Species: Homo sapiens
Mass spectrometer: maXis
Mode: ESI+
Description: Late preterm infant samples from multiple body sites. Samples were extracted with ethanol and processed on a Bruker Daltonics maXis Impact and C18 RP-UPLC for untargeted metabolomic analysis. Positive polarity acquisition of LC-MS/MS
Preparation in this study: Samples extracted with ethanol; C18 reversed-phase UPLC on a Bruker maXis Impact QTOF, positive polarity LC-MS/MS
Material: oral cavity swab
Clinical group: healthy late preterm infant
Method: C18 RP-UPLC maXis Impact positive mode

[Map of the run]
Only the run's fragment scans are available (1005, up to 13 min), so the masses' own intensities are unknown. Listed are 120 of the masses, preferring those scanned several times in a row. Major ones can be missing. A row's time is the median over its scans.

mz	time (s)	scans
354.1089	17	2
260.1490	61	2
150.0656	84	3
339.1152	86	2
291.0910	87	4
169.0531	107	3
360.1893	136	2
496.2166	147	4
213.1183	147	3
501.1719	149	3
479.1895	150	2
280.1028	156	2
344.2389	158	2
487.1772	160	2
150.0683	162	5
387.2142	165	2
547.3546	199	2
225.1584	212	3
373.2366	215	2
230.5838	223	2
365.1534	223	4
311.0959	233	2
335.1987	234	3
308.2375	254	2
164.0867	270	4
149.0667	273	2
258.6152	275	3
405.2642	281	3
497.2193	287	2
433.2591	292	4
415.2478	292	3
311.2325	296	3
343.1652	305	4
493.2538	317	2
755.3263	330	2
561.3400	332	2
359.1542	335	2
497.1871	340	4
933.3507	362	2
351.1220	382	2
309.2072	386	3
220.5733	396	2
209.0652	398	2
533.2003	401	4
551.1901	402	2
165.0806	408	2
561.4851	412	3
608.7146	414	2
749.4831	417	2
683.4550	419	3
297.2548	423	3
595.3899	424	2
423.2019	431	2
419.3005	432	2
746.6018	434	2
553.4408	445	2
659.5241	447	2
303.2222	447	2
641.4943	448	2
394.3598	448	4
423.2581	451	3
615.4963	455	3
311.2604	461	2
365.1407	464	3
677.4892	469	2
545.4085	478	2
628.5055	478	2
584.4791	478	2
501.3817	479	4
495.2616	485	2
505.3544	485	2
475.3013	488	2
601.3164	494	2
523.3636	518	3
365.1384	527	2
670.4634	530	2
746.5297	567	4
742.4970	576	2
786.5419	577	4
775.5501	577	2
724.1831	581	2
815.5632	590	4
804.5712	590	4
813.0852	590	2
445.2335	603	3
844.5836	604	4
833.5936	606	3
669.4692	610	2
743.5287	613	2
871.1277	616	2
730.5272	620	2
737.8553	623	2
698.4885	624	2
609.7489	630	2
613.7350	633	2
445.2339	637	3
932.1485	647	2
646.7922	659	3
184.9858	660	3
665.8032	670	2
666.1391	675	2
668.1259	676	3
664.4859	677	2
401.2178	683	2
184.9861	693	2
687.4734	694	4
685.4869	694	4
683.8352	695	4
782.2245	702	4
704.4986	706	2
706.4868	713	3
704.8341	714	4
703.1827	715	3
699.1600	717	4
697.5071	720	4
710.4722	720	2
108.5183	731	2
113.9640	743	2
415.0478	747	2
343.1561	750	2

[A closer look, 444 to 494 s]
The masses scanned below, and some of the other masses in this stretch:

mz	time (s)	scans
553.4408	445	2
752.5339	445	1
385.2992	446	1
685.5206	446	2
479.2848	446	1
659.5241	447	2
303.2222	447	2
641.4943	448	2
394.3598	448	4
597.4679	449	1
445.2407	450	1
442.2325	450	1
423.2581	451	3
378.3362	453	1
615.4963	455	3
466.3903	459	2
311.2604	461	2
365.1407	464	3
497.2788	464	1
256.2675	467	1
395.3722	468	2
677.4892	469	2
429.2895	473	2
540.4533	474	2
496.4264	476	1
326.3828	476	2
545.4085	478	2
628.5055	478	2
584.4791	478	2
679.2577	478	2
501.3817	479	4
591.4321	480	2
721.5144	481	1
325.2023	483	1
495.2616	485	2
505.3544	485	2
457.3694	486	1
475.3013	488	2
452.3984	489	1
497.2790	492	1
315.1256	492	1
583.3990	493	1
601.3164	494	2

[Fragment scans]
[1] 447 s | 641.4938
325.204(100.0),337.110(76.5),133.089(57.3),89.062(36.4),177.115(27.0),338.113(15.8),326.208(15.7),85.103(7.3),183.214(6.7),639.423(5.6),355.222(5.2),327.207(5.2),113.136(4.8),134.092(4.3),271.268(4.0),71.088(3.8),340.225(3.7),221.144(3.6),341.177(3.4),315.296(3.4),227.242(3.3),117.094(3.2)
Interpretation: Low-mass fragments fit 89.062 C4H9O2+, 85.103 C6H13+. No confident formula. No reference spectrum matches.

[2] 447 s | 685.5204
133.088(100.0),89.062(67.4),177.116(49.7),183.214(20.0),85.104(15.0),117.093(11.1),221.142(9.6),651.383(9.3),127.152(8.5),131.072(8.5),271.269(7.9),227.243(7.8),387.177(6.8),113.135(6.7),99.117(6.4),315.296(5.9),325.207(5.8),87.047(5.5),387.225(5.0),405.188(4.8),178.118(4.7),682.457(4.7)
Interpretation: Low-mass fragments fit 117.093 C6H13O2+, 99.117 C7H15+, 89.062 C4H9O2+. No confident formula. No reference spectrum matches.

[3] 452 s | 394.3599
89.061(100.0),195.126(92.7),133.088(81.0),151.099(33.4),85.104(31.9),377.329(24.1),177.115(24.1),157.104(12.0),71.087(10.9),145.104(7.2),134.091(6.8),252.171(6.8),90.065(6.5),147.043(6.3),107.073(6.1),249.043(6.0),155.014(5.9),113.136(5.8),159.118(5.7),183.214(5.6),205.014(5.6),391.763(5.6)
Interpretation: Low-mass fragments fit 89.061 C4H9O2+, 71.087 C5H11+. No confident formula. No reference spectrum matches.

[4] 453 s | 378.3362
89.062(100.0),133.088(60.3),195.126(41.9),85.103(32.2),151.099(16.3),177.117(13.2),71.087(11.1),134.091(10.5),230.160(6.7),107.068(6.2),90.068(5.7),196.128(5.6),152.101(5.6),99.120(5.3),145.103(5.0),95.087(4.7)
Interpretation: Low-mass fragments fit 89.062 C4H9O2+, 85.103 C6H13+, 71.087 C5H11+. No confident formula. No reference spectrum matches.

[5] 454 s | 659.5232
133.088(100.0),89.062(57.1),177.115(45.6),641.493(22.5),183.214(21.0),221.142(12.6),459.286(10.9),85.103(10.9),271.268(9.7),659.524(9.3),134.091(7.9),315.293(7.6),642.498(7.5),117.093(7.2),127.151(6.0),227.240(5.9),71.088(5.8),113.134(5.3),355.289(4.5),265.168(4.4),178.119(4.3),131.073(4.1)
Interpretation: Ion formula probably C39H72NaO6+. This spectrum alone may not be enough to confirm it. Some main peaks are unassigned, so the spectrum may be mixed.

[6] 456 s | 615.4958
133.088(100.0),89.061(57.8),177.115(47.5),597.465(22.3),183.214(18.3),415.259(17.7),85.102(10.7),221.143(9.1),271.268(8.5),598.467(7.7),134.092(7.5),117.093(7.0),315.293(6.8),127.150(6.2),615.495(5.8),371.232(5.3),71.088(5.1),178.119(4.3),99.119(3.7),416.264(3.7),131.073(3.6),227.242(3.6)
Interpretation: Candidate ion formulas, none certain: C34H67N2O7+, score 0.53. Assuming C34H67N2O7+: fragment formulas: 117.093 C6H13O2+, 85.102 C6H13+. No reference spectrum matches.

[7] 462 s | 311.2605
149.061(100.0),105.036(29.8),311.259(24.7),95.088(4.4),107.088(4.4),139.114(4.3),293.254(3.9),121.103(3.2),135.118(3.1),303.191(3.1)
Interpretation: Candidate ion formulas, none certain: C19H35O3+, score 0.46. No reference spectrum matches.

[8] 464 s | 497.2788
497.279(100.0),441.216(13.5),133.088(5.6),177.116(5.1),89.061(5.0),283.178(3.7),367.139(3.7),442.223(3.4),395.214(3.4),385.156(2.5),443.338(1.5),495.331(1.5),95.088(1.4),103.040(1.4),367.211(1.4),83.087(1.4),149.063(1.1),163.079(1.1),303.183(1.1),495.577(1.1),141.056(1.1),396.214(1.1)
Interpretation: Ion formula probably C24H42NaO9+. This scan alone may not settle the call.

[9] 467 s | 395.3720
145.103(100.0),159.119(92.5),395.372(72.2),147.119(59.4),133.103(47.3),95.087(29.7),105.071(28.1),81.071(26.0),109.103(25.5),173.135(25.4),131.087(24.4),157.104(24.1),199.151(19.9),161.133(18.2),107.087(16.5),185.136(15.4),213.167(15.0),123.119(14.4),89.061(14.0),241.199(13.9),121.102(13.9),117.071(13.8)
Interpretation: Ion formula probably C29H47+. Class: Steroids and steroid derivatives. This scan alone may not settle the call.
Annotated peaks:
- m/z 395.372 C29H47+ precursor
- m/z 213.167 C16H21+
- m/z 161.133 C12H17+
- m/z 145.103 C11H13+
- m/z 133.103 C10H13+
- m/z 131.087 C10H11+
- m/z 123.119 C9H15+
- m/z 121.102 C9H13+
- m/z 117.071 C9H9+
- m/z 109.103 C8H13+
- m/z 107.087 C8H11+
- m/z 105.071 C8H9+
- m/z 95.087 C7H11+
- m/z 81.071 C6H9+

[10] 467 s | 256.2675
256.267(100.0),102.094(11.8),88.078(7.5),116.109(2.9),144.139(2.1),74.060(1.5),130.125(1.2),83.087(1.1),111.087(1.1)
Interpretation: Low-mass fragments fit 116.109 C6H14NO+, 88.078 C4H10NO+, 83.087 C6H11+. No confident formula. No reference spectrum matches.

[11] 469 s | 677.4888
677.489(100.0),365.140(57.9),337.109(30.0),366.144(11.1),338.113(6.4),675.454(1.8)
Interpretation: Ion formula probably C34H70NaO11+. Another ion of the same compound would help confirm this.

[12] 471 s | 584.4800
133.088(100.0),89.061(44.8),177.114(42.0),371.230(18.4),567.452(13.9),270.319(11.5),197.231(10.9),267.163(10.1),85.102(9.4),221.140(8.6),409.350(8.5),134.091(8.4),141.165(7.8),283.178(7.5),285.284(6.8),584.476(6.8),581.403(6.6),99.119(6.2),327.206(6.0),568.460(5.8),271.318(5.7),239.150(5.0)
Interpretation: Ion formula probably C30H66NO9+. This scan alone may not settle the call.
Annotated peaks:
- m/z 584.476 C30H66NO9+ precursor
- m/z 567.452 C30H63O9+ (NH3 lost)
- m/z 371.230 C16H35O9+
- m/z 270.319 C18H40N+
- m/z 239.150 C10H23O6+
- m/z 221.140 C10H21O5+
- m/z 177.114 C8H17O4+
- m/z 141.165 C10H21+
- m/z 133.088 C6H13O3+
- m/z 89.061 C4H9O2+
- m/z 85.102 C6H13+
Ranked candidates for C30H62O9 [M+NH4]+:
- CCCCCCCCCCCCCCOCCOCCOCCOCCOCCOCCOCCOCCO 0.37
- other 0.63

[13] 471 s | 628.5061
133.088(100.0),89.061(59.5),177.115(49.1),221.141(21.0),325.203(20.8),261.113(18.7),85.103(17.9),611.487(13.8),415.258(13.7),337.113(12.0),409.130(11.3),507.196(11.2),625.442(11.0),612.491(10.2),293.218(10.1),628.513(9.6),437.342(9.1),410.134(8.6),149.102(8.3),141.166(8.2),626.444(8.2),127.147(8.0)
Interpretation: Ion formula probably C32H70NO10+. This scan alone may not settle the call.
Annotated peaks:
- m/z 415.258 C18H39O10+
- m/z 325.203 C18H29O5+
- m/z 127.147 C9H19+
- m/z 89.061 C4H9O2+
- m/z 85.103 C6H13+

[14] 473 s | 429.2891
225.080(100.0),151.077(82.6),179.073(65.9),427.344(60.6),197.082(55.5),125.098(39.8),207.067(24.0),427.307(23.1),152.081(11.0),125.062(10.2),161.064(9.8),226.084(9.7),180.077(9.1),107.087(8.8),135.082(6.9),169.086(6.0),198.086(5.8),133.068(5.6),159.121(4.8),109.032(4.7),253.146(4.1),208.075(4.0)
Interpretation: Ion formula probably C23H41O7+. This scan alone may not settle the call. Some main peaks are unassigned, so the spectrum may be mixed.

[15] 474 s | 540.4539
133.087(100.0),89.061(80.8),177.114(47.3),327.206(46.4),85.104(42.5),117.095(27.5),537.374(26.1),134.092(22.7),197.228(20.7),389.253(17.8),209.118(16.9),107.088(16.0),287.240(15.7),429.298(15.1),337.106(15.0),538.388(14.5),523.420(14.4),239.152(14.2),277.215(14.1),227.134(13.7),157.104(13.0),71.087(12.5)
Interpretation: Tentatively CCCCCCCCCCCCCCOCCOCCOCCOCCOCCOCCOCCO or a related isomer (C28H58O8, [M+NH4]+). This scan alone may not settle the call.
Annotated peaks:
- m/z 523.420 C28H59O8+ (NH3 lost)
- m/z 287.240 C20H31O+
- m/z 277.215 C18H29O2+
- m/z 209.118 C12H17O3+
- m/z 197.228 C14H29+
- m/z 71.087 C5H11+

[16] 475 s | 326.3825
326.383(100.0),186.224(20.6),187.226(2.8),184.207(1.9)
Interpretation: Tentatively Didecyl-dimethylammonium, CCCCCCCCCC[N+](C)(C)CCCCCCCCCC or a related isomer (C22H48N, [M]+). Class: Organonitrogen compounds. This scan alone may not settle the call.
Annotated peaks:
- m/z 186.224 C12H28N+
- m/z 184.207 C12H26N+

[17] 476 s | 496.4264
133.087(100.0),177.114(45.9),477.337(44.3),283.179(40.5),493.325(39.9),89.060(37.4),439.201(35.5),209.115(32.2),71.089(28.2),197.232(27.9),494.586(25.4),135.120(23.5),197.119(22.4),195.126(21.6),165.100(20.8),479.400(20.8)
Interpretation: Ion formula probably C26H58NO7+. This scan alone may not settle the call.

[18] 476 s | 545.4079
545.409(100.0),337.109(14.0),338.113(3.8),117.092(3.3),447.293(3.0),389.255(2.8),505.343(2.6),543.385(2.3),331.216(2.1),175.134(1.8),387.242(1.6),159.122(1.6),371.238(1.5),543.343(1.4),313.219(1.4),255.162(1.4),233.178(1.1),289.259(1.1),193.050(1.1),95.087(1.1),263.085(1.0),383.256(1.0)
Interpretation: Elutes with scan 15, and together they fit one molecule, C28H58O8, as [M+NH4]+ there and [M+Na]+ here. That would make the ion C28H58NaO8+.

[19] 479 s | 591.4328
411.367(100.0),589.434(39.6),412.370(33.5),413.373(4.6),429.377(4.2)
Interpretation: Ion formula probably C35H59O7+. This scan alone may not settle the call.
Annotated peaks:
- m/z 429.377 C29H49O2+
- m/z 411.367 C29H47O+
Ranked candidates for C35H58O7 [M+H]+:
- CCC(CCC(C)C1CCC2C3C(=O)C=C4CC(OC5OC(CO)C(O)C(O)C5O)CCC4(C)C3CCC12C)C(C)C 0.30
- other 0.70

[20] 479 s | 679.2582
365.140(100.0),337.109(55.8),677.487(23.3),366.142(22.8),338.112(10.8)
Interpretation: Candidate ion formulas, none certain: C33H43O15+, score 0.36; C31H44NaO15+, score 0.13. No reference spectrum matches.

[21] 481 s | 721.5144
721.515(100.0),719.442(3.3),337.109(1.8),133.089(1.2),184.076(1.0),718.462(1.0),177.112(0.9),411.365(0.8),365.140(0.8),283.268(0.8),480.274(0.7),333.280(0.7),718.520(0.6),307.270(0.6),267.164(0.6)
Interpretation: Ion formula probably C36H74NaO12+. Another ion of the same compound would help confirm this.

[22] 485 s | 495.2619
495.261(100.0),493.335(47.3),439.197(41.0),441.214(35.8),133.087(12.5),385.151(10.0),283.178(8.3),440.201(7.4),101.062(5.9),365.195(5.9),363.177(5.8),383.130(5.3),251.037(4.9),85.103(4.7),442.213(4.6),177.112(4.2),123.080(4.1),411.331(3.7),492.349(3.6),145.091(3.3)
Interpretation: Ion formula probably C30H40O4P+. This scan alone may not settle the call.

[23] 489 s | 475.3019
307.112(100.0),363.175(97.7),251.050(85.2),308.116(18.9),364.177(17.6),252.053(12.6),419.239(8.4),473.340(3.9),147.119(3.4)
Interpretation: Likely formula C28H43O4P ([M+H]+, ion C28H44O4P+). Class: Organic phosphoric acids and derivatives.
Annotated peaks:
- m/z 419.239 C24H36O4P+ (C4H8 lost)
- m/z 363.175 C20H28O4P+
- m/z 307.112 C16H20O4P+

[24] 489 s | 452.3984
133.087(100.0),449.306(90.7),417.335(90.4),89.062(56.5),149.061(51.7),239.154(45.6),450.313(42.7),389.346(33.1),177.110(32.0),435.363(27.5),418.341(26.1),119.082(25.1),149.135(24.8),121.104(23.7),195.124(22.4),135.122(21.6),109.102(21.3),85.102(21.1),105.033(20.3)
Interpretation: Composition C24H54NO6+; not identified further. This scan alone may not settle the call. Some main peaks are unassigned, so the spectrum may be mixed.

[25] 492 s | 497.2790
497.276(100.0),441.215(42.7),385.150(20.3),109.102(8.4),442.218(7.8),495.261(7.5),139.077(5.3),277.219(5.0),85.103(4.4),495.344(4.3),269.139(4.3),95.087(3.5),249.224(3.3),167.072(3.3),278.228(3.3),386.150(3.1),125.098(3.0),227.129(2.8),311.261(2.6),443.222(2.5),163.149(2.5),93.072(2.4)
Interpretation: Tentatively bis(2,4-ditert-butylphenyl) hydrogen phosphate, CC(C)(C)c1ccc(OP(=O)(O)Oc2ccc(C(C)(C)C)cc2C(C)(C)C)c(C(C)(C)C)c1 (C28H43O4P, [M+Na]+). Class: Organic phosphoric acids and derivatives. Another ion of the same compound would help confirm this.
Annotated peaks:
- m/z 497.276 C28H43NaO4P+ precursor
- m/z 441.215 C24H35NaO4P+ (C4H8 lost)
- m/z 249.224 C17H29O+
- m/z 163.149 C12H19+
- m/z 125.098 C8H13O+
- m/z 109.102 C8H13+
- m/z 95.087 C7H11+
- m/z 85.103 C6H13+

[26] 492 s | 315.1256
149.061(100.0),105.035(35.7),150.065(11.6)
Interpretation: Likely Diethylene glycol dibenzoate, O=C(OCCOCCOC(=O)c1ccccc1)c1ccccc1 or a close isomer (C18H18O5, [M+H]+).
Annotated peaks:
- m/z 149.061 C9H9O2+
- m/z 105.035 C7H5O+
Ranked candidates for C18H18O5 [M+H]+:
- Diethylene glycol dibenzoate, O=C(OCCOCCOC(=O)c1ccccc1)c1ccccc1 0.45
- other 0.55

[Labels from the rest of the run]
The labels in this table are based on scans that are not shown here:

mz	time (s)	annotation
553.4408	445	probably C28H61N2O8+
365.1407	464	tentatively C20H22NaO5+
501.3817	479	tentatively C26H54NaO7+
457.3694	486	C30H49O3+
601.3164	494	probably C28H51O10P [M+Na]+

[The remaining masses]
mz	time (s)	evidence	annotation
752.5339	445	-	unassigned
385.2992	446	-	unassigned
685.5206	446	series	probably a PEG-type polymer or detergent, one of a series with steps of C2H4O
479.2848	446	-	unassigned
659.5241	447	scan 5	tentatively C39H72NaO6+ (the spectrum may be mixed)
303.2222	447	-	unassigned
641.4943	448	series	probably a PEG-type polymer or detergent, one of a series with steps of C2H4O
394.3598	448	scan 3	unassigned
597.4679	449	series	probably a PEG-type polymer or detergent, one of a series with steps of C2H4O
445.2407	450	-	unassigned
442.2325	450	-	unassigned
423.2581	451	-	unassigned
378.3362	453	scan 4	unassigned
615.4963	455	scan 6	unassigned
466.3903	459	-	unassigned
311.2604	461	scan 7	unassigned
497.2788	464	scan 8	tentatively C24H42NaO9+
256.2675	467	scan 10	unassigned
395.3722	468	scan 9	tentatively C29H47+
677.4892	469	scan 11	tentatively C34H70NaO11+
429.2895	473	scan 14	tentatively C23H41O7+ (the spectrum may be mixed)
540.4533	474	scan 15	tentatively CCCCCCCCCCCCCCOCCOCCOCCOCCOCCOCCOCCO or an isomer, C28H58O8 [M+NH4]+, usually a lab contaminant
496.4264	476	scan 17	tentatively C26H58NO7+, in a PEG-type series, so probably a contaminant
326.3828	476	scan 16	tentatively Didecyl-dimethylammonium or an isomer, C22H48N [M]+, usually a lab contaminant
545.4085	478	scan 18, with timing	probably [M+Na]+ of the molecule that gives 540.4533 (tentatively CCCCCCCCCCCCCCOCCOCCOCCOCCOCCOCCOCCO or an isomer), usually a lab contaminant
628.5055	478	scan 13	tentatively C32H70NO10+, in a PEG-type series, so probably a contaminant
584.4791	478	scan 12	tentatively C30H66NO9+, in a PEG-type series, so probably a contaminant
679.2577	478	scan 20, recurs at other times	unassigned (perhaps background, or a peak's tail)
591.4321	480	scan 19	tentatively C35H59O7+
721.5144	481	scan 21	tentatively C36H74NaO12+
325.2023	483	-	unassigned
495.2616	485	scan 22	tentatively C30H40O4P+
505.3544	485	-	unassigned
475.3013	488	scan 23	probably C28H43O4P [M+H]+
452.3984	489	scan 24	probably C24H54NO6+ (the spectrum may be mixed), in a PEG-type series, so probably a contaminant
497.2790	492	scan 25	tentatively bis(2,4-ditert-butylphenyl) hydrogen phosphate, C28H43O4P [M+Na]+, usually a lab contaminant
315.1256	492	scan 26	likely Diethylene glycol dibenzoate or an isomer, C18H18O5 [M+H]+, usually a lab contaminant
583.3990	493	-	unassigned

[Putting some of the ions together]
- At 474 s, 2 masses probably come from one molecule, tentatively CCCCCCCCCCCCCCOCCOCCOCCOCCOCCOCCOCCO or an isomer (C28H58O8), usually a lab contaminant: 540.4533 [M+NH4]+ and 545.4085 [M+Na]+.